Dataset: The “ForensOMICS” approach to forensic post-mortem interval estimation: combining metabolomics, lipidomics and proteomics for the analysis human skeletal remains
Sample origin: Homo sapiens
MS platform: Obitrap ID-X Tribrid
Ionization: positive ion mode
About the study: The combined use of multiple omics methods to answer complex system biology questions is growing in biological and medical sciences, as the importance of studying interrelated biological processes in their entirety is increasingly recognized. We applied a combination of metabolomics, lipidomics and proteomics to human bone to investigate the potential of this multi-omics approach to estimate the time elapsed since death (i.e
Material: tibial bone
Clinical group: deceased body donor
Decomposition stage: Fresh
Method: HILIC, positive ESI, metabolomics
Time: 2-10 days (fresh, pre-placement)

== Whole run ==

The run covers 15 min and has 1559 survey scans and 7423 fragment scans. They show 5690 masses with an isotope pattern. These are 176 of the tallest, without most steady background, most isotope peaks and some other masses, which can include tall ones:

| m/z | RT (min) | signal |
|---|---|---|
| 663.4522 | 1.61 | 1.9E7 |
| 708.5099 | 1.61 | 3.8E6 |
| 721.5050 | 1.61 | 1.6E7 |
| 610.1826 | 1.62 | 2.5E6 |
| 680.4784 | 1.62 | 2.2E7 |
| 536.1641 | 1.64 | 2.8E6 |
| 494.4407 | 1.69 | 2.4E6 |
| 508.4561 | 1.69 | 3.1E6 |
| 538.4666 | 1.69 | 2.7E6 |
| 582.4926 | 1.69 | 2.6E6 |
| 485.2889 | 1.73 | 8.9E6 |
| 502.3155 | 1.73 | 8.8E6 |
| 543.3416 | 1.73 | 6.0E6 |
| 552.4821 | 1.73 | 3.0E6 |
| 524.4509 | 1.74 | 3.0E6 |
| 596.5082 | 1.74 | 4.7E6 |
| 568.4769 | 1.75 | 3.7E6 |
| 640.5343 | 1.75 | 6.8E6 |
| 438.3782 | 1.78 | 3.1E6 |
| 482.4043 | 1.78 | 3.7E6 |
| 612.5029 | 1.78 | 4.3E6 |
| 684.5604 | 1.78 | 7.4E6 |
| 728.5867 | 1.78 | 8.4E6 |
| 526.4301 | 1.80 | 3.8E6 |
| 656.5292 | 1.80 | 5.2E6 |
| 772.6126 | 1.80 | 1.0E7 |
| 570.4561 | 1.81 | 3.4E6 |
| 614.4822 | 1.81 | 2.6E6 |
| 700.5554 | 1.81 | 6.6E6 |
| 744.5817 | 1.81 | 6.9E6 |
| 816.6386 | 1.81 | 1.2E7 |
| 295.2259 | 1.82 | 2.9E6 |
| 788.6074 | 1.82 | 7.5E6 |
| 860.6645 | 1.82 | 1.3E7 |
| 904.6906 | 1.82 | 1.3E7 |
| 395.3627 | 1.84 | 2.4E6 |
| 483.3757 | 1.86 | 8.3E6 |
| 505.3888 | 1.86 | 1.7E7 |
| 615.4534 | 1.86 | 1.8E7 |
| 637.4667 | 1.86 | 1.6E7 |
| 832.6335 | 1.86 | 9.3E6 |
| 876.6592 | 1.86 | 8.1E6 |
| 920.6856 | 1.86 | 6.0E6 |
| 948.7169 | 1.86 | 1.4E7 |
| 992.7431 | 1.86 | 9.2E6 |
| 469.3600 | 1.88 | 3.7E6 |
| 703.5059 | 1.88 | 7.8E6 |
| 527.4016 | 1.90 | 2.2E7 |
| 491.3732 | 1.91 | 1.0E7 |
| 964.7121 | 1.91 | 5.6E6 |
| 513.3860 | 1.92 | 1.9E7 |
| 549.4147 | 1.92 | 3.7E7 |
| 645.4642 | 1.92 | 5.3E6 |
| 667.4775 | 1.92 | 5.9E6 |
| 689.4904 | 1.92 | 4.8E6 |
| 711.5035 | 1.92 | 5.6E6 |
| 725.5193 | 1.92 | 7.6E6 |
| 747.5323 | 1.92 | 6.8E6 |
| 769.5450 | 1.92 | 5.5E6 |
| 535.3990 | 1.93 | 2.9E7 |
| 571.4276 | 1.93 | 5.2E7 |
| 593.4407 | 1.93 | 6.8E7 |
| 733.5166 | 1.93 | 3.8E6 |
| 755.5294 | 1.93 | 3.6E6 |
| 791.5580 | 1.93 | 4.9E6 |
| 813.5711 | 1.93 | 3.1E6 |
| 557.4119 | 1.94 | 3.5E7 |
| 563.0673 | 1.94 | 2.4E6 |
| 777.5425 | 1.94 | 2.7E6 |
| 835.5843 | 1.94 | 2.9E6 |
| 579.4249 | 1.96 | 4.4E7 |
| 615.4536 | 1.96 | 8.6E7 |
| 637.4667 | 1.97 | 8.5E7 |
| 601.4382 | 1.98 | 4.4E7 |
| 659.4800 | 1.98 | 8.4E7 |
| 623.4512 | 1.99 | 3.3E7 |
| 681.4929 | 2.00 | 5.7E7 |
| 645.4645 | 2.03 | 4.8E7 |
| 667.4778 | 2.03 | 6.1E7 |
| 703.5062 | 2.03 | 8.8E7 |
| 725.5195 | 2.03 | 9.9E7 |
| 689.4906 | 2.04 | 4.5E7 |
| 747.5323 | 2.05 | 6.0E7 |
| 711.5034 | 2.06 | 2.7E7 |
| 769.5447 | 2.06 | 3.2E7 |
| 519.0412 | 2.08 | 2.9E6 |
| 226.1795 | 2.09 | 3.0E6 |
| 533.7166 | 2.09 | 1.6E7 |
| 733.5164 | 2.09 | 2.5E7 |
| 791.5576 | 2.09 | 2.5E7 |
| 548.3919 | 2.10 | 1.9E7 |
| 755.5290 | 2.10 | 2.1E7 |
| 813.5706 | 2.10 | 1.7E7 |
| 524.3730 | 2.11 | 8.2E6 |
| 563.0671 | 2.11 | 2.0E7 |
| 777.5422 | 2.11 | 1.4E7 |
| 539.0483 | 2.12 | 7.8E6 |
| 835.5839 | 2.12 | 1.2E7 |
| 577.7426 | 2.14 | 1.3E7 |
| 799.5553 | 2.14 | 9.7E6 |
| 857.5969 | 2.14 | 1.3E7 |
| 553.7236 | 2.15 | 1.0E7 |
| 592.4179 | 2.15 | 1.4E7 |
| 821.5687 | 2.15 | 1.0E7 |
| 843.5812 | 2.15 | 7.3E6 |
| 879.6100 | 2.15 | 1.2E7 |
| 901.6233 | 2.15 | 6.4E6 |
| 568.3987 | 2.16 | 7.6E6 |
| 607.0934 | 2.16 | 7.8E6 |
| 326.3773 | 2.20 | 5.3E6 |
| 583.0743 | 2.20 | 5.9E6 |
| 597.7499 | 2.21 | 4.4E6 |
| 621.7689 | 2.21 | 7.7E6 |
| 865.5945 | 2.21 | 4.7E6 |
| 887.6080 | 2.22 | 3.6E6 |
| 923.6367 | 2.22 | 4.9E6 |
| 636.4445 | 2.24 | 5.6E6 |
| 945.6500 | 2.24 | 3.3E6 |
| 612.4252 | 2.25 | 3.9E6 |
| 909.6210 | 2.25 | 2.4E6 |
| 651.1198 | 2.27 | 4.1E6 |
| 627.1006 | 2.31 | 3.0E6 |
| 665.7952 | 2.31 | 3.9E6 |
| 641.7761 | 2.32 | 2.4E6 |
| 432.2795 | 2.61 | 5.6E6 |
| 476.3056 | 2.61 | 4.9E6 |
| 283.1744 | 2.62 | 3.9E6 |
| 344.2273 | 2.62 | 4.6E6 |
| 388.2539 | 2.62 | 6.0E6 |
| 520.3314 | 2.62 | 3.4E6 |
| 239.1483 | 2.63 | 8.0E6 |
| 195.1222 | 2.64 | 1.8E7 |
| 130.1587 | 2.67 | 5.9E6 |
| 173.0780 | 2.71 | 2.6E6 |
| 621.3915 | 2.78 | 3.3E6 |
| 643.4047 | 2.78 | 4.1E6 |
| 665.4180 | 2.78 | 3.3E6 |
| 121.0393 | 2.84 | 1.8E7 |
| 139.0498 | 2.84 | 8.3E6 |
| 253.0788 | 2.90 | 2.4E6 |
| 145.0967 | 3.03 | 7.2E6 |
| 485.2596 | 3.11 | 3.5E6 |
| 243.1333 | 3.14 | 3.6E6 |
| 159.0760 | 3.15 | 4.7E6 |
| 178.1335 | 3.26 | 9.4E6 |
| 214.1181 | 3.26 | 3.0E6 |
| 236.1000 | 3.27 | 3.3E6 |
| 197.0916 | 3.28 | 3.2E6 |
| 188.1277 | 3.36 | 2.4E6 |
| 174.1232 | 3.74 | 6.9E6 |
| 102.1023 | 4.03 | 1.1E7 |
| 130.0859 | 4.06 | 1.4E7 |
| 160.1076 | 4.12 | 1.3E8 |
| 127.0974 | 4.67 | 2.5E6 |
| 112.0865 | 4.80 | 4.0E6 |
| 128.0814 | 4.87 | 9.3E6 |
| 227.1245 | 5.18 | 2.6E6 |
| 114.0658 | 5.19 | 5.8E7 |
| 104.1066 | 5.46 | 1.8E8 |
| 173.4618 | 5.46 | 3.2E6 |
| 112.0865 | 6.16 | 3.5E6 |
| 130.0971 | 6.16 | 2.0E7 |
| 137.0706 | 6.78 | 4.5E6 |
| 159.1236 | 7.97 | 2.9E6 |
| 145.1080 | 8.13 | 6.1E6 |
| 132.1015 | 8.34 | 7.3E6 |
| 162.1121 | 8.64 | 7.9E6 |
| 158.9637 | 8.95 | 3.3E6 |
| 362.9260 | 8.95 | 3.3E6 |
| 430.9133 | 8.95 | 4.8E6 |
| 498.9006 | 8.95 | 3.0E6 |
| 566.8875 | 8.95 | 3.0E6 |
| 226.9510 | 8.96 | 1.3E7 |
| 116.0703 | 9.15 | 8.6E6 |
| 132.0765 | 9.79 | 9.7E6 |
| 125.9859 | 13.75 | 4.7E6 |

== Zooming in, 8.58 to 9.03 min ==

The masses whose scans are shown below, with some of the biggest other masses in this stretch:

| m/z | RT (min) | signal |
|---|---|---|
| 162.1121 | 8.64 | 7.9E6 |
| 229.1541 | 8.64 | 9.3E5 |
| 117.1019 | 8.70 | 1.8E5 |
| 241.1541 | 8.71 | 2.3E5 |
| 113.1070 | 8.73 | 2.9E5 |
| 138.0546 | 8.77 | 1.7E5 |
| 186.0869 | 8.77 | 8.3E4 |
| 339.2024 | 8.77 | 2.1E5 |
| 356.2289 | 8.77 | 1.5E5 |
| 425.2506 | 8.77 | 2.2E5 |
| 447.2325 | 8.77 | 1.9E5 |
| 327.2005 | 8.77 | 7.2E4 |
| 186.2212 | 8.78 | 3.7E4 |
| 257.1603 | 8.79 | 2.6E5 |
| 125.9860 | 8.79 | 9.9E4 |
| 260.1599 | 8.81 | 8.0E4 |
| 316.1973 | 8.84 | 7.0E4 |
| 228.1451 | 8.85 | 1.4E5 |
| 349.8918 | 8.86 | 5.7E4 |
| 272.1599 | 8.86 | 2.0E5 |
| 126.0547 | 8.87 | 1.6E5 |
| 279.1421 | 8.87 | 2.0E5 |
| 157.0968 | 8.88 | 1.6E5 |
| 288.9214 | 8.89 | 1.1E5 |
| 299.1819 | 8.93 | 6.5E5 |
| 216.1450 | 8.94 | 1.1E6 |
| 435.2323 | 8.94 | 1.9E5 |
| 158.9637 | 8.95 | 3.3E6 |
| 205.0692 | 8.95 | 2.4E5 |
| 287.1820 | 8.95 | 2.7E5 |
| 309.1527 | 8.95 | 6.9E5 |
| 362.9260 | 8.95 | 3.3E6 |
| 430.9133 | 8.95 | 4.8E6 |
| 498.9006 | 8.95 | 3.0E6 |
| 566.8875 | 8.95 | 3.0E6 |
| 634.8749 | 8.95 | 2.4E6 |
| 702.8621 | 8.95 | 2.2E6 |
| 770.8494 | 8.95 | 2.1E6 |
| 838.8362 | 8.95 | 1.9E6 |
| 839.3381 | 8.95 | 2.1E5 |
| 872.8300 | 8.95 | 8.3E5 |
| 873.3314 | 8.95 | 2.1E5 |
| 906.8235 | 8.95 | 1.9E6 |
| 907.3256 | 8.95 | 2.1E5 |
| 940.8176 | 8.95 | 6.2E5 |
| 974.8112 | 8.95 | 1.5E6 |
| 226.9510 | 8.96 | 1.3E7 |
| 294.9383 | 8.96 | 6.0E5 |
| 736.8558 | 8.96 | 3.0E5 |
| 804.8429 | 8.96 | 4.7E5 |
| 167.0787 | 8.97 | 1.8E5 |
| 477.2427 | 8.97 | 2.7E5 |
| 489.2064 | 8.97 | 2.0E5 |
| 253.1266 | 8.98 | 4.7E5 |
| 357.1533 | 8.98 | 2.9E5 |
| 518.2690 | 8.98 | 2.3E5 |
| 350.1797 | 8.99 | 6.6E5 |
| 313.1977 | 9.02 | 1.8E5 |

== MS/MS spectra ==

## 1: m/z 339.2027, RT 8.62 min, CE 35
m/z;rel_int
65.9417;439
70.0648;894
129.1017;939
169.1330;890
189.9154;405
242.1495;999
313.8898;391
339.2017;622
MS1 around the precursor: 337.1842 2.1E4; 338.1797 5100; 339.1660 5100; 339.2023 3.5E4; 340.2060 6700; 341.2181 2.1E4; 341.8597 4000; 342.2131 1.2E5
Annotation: C16H27N4O4+; most likely C16H26N4O4 as [M+H]+. No structure assigned. A better scan would help confirm this.
Peak assignments: m/z 339.2017 C16H27N4O4+ (precursor); m/z 242.1495 C11H20N3O3+; m/z 169.1330 C9H17N2O+; m/z 129.1017 C6H13N2O+; m/z 70.0648 C4H8N+

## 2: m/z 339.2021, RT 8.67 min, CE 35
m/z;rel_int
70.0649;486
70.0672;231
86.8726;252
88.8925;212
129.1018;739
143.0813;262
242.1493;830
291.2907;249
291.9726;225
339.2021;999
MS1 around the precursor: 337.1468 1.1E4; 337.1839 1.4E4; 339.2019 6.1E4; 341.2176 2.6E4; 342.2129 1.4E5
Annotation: C16H27N4O4+; most likely C16H26N4O4 as [M+H]+. No structure assigned. Likely class: Carboxylic acids and derivatives. A better scan would help confirm this.
Peak assignments: m/z 339.2021 C16H27N4O4+ (precursor); m/z 242.1493 C11H20N3O3+; m/z 143.0813 C6H11N2O2+; m/z 129.1018 C6H13N2O+; m/z 70.0649 C4H8N+

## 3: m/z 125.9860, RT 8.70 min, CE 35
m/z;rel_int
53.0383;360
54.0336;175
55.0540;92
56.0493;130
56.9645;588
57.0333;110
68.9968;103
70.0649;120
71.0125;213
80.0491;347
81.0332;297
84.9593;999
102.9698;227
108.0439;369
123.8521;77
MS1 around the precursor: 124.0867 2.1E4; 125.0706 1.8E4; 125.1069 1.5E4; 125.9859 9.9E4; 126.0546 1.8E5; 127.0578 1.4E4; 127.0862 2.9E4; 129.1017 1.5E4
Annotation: No confident formula. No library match. The spectrum may be mixed.

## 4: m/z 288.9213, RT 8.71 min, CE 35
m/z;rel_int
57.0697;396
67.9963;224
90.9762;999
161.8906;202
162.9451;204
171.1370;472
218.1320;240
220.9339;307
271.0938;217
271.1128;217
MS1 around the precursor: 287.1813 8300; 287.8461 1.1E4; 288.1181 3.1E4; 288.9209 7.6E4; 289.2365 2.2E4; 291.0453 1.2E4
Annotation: No confident formula. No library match.

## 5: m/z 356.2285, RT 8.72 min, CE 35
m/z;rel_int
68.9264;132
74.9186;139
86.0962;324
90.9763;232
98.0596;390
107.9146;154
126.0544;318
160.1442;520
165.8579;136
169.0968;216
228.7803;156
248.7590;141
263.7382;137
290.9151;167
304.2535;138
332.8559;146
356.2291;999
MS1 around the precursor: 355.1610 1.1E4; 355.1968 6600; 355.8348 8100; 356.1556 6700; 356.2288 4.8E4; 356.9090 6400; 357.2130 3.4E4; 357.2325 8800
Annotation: Ion formula C16H30N5O4+; adduct and structure open. Another ion of the same compound would help confirm this.
Peak assignments: m/z 356.2291 C16H30N5O4+ (precursor); m/z 169.0968 C8H13N2O2+; m/z 160.1442 C7H18N3O+; m/z 126.0544 C6H8NO2+; m/z 98.0596 C5H8NO+; m/z 86.0962 C5H12N+

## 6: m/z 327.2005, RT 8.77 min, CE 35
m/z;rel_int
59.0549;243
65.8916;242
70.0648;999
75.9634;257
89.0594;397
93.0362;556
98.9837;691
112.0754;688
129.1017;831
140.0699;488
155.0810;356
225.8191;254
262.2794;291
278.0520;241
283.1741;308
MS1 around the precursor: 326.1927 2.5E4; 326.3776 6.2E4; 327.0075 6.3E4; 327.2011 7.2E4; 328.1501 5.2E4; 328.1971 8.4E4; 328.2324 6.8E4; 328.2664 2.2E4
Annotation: No confident formula. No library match.

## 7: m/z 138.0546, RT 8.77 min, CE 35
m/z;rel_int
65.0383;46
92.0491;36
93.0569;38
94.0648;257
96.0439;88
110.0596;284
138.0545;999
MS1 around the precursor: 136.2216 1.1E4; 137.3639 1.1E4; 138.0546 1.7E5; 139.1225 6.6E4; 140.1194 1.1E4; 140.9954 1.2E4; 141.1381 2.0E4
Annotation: Ion formula C7H8NO2+; adduct and structure open.
Peak assignments: m/z 138.0545 C7H8NO2+ (precursor); m/z 110.0596 C6H8NO+; m/z 96.0439 C5H6NO+; m/z 94.0648 C6H8N+; m/z 93.0569 C6H7N+•; m/z 92.0491 C6H6N+; m/z 65.0383 C5H5+

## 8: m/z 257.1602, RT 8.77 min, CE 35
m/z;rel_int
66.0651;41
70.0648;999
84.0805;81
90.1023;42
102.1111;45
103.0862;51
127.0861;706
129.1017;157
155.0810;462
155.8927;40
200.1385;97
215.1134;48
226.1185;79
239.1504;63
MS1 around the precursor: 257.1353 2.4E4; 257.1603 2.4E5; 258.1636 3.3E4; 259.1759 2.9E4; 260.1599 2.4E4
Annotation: Ion formula C11H21N4O3+; adduct and structure open.
Peak assignments: m/z 226.1185 C10H16N3O3+; m/z 215.1134 C8H15N4O3+; m/z 200.1385 C9H18N3O2+; m/z 155.0810 C7H11N2O2+; m/z 129.1017 C6H13N2O+; m/z 127.0861 C6H11N2O+; m/z 103.0862 C4H11N2O+; m/z 90.1023 C3H12N3+; m/z 84.0805 C5H10N+; m/z 70.0648 C4H8N+

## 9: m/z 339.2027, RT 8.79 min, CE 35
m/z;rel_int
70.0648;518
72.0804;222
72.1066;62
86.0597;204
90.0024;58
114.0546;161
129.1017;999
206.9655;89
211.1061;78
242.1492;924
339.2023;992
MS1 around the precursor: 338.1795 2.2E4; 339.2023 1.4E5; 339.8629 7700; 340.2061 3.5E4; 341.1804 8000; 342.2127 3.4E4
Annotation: C16H27N4O4+; most likely C16H26N4O4 as [M+H]+. No structure assigned. Likely class: Carboxylic acids and derivatives.
Peak assignments: m/z 339.2023 C16H27N4O4+ (precursor); m/z 242.1492 C11H20N3O3+; m/z 211.1061 C10H15N2O3+; m/z 129.1017 C6H13N2O+; m/z 114.0546 C5H8NO2+; m/z 86.0597 C4H8NO+; m/z 72.0804 C4H10N+; m/z 70.0648 C4H8N+

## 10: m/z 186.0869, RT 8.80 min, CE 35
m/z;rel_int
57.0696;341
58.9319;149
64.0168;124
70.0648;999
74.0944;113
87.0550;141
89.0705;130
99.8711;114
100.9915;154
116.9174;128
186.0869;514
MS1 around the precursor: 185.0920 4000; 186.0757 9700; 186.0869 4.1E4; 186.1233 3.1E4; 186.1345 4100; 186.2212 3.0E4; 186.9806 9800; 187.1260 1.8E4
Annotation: Best ion formula, uncertain: C7H12N3O3+. The spectrum may be mixed.
Peak assignments: m/z 186.0869 C7H12N3O3+ (precursor); m/z 89.0705 C3H9N2O+; m/z 87.0550 C3H7N2O+; m/z 70.0648 C4H8N+; m/z 57.0696 C4H9+

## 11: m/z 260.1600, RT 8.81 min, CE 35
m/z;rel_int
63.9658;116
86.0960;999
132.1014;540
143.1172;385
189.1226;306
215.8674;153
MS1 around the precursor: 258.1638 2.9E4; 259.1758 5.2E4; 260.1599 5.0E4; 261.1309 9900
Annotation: C11H22N3O4+; most likely C11H21N3O4 as [M+H]+. No structure assigned. Likely class: Polypeptides.
Peak assignments: m/z 189.1226 C8H17N2O3+; m/z 143.1172 C7H15N2O+; m/z 132.1014 C6H14NO2+; m/z 86.0960 C5H12N+
Chance of each structure for C11H21N3O4 [M+H]+: Ala-Gly-Leu, CC(C)CC(NC(=O)CNC(=O)C(C)N)C(=O)O: 0.45; Ala-Gly-Ile, CCC(C)C(NC(=O)CNC(=O)C(C)N)C(=O)O: 0.07; other: 0.48

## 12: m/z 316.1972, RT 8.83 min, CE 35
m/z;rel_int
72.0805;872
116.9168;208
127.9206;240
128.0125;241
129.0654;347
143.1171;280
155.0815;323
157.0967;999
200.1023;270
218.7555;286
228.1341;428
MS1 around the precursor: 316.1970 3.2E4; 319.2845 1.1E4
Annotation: No confident formula. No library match.

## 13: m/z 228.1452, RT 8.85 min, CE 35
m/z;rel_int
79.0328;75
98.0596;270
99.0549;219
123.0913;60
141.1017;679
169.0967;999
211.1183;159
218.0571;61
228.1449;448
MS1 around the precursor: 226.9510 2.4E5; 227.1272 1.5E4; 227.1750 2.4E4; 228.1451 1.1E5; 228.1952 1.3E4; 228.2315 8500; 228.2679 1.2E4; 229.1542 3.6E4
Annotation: C9H18N5O2+; most likely C9H17N5O2 as [M+H]+. No structure assigned.
Peak assignments: m/z 228.1449 C9H18N5O2+ (precursor); m/z 211.1183 C9H15N4O2+; m/z 169.0967 C8H13N2O2+; m/z 141.1017 C7H13N2O+; m/z 123.0913 C7H11N2+; m/z 99.0549 C4H7N2O+; m/z 98.0596 C5H8NO+
Chance of each structure for C9H17N5O2 [M+H]+: CC1NC(=O)C(CCCNC(=N)N)NC1=O (in silico): 0.15; other: 0.85

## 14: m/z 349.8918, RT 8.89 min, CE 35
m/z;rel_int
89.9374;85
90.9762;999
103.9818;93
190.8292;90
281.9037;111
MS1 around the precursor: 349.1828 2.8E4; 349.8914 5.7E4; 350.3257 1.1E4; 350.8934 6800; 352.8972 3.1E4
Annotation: Likely inorganic or metal-containing ion.

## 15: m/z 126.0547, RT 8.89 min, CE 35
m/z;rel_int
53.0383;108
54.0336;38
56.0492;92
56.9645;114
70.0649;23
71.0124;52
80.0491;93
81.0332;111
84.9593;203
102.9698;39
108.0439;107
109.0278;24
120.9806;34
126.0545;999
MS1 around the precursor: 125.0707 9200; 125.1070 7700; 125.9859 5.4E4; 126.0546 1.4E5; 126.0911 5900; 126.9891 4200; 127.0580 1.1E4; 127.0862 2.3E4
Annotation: C6H8NO2+; most likely C6H7NO2 as [M+H]+. No structure assigned.
Peak assignments: m/z 126.0545 C6H8NO2+ (precursor); m/z 109.0278 C6H5O2+; m/z 108.0439 C6H6NO+; m/z 81.0332 C5H5O+; m/z 80.0491 C5H6N+; m/z 71.0124 C3H3O2+; m/z 70.0649 C4H8N+; m/z 56.0492 C3H6N+; m/z 54.0336 C3H4N+; m/z 53.0383 C4H5+
Chance of each structure for C6H7NO2 [M+H]+: 7-methyl-4H-1,4-oxazepin-5-one, CC1=CC(=O)NC=CO1: 0.09; 2-methyl-4H-1,4-oxazepin-5-one, CC1=CNC(=O)C=CO1: 0.06; Cc1occc(=O)c1N (in silico): 0.04; 2-methyl-1,4-oxazepin-6-ol, CC1=CN=CC(O)=CO1: 0.03; Cc1c(N)occc1=O (in silico): 0.03; other: 0.75

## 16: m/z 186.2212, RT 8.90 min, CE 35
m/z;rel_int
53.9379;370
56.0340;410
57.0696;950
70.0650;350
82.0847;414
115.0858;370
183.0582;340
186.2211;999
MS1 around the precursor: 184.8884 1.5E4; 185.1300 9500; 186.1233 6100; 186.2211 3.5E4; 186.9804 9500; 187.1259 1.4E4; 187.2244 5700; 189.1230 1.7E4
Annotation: Best ion formula, uncertain: C12H28N+.

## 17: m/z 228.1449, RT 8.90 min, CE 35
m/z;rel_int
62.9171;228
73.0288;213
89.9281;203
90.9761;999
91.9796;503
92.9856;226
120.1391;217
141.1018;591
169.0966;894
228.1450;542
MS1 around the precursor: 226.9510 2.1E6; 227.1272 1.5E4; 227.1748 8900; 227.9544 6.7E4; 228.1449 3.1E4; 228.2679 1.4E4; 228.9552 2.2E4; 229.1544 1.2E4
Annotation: Best ion formula, uncertain: C9H18N5O2+. The spectrum may be mixed.

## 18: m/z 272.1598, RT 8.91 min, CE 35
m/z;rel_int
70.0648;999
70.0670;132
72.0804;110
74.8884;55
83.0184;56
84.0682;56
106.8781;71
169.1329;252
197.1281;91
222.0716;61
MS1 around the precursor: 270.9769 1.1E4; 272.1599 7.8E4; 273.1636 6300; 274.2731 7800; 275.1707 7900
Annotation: Likely Pro-Val-Gly, CC(C)C(NC(=O)C1CCCN1)C(=O)NCC(=O)O or a close isomer (C12H21N3O4, [M+H]+). Likely class: Carboxylic acids and derivatives.
Peak assignments: m/z 197.1281 C10H17N2O2+; m/z 169.1329 C9H17N2O+; m/z 72.0804 C4H10N+; m/z 70.0648 C4H8N+

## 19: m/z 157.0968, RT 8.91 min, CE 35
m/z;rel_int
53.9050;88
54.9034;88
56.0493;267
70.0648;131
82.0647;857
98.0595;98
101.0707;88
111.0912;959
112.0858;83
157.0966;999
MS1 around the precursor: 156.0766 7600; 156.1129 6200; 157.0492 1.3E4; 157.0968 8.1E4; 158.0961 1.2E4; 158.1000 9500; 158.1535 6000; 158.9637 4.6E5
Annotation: Ion formula C7H13N2O2+; adduct and structure open. Likely class: Carboxylic acids and derivatives. Possibly formed in the source.
Peak assignments: m/z 157.0966 C7H13N2O2+ (precursor); m/z 111.0912 C6H11N2+; m/z 101.0707 C4H9N2O+; m/z 98.0595 C5H8NO+; m/z 82.0647 C5H8N+; m/z 70.0648 C4H8N+; m/z 56.0493 C3H6N+

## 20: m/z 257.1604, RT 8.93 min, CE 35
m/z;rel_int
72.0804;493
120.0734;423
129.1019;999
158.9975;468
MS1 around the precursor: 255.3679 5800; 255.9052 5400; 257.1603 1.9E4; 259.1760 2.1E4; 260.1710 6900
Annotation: C11H21N4O3+; most likely C11H20N4O3 as [M+H]+. No structure assigned. A better scan would help confirm this.
Peak assignments: m/z 129.1019 C6H13N2O+; m/z 72.0804 C4H10N+

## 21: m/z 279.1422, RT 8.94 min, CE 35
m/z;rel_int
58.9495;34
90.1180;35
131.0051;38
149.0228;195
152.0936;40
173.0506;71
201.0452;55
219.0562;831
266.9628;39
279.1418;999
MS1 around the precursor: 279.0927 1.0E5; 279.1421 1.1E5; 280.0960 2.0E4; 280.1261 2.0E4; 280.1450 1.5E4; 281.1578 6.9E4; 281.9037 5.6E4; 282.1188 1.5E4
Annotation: Ion formula C11H20N4NaO3+; adduct and structure open. Another ion of the same compound would help confirm this.

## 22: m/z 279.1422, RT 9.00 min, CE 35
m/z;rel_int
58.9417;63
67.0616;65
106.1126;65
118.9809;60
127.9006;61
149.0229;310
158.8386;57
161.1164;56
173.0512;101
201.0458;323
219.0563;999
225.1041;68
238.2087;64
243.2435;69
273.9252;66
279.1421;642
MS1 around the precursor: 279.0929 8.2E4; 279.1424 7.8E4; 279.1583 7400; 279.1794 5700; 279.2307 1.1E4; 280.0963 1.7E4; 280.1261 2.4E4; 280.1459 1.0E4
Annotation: Ion formula C11H20N4NaO3+; adduct and structure open. Another ion of the same compound would help confirm this. The spectrum may be mixed.

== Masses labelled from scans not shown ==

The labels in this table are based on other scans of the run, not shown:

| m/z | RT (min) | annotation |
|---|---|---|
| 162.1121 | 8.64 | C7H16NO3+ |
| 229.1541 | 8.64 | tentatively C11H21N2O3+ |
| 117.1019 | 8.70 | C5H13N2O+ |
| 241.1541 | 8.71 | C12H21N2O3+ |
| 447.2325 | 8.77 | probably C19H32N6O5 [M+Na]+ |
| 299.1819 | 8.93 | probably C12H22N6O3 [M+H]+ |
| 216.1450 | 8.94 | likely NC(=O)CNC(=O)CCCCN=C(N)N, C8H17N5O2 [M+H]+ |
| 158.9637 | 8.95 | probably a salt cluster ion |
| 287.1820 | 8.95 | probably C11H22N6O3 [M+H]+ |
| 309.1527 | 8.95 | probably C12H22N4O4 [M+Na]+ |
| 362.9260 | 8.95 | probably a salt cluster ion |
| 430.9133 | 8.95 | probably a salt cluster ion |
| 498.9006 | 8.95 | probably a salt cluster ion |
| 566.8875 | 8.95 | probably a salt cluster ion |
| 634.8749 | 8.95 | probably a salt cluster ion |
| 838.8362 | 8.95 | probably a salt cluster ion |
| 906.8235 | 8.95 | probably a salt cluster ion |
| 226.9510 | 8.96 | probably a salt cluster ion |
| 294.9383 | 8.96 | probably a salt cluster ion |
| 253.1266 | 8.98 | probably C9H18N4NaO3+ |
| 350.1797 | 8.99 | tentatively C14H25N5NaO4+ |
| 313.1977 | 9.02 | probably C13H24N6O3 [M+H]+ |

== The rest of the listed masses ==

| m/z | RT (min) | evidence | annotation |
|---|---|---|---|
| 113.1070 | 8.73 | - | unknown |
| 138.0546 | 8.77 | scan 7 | C7H8NO2+ |
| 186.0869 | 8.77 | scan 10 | tentatively C7H12N3O3+ (the spectrum may be mixed) |
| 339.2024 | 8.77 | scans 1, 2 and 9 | probably C16H26N4O4 [M+H]+ |
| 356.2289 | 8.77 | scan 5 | probably C16H30N5O4+ |
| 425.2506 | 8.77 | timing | probably [M+H]+ of the molecule that gives 447.2325 (C19H32N6O5) |
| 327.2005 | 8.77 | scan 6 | unknown |
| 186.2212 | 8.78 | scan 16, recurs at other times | tentatively C12H28N+ (perhaps background, or a peak's tail) |
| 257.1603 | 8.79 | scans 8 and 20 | probably C11H20N4O3 [M+H]+ |
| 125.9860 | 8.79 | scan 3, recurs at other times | unknown (perhaps background, or a peak's tail) |
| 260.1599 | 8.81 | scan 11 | probably C11H21N3O4 [M+H]+ |
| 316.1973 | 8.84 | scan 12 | unknown |
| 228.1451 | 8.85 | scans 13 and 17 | probably C9H17N5O2 [M+H]+ |
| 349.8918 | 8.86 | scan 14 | probably an inorganic or metal-containing ion |
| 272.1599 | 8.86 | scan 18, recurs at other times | likely Pro-Val-Gly or an isomer, C12H21N3O4 [M+H]+ (perhaps background, or a peak's tail) |
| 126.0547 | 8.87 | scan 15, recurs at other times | probably C6H7NO2 [M+H]+ (perhaps background, or a peak's tail) |
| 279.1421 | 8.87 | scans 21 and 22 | probably C11H20N4NaO3+ |
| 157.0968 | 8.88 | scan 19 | C7H13N2O2+ |
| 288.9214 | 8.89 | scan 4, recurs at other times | unknown (perhaps background, or a peak's tail) |
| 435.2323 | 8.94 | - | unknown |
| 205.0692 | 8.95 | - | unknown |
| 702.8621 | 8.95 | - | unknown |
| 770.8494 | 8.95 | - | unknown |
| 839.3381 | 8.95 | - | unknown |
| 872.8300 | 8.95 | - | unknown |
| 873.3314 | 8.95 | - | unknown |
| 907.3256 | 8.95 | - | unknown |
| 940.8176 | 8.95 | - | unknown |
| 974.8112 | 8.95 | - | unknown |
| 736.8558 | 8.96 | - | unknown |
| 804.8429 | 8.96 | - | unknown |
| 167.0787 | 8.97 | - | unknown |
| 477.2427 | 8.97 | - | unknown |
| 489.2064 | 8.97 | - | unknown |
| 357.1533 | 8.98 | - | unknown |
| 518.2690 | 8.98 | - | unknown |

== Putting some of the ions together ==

- At 8.77 min, 2 masses probably come from one molecule, C19H32N6O5: 447.2325 [M+Na]+ and 425.2506 [M+H]+.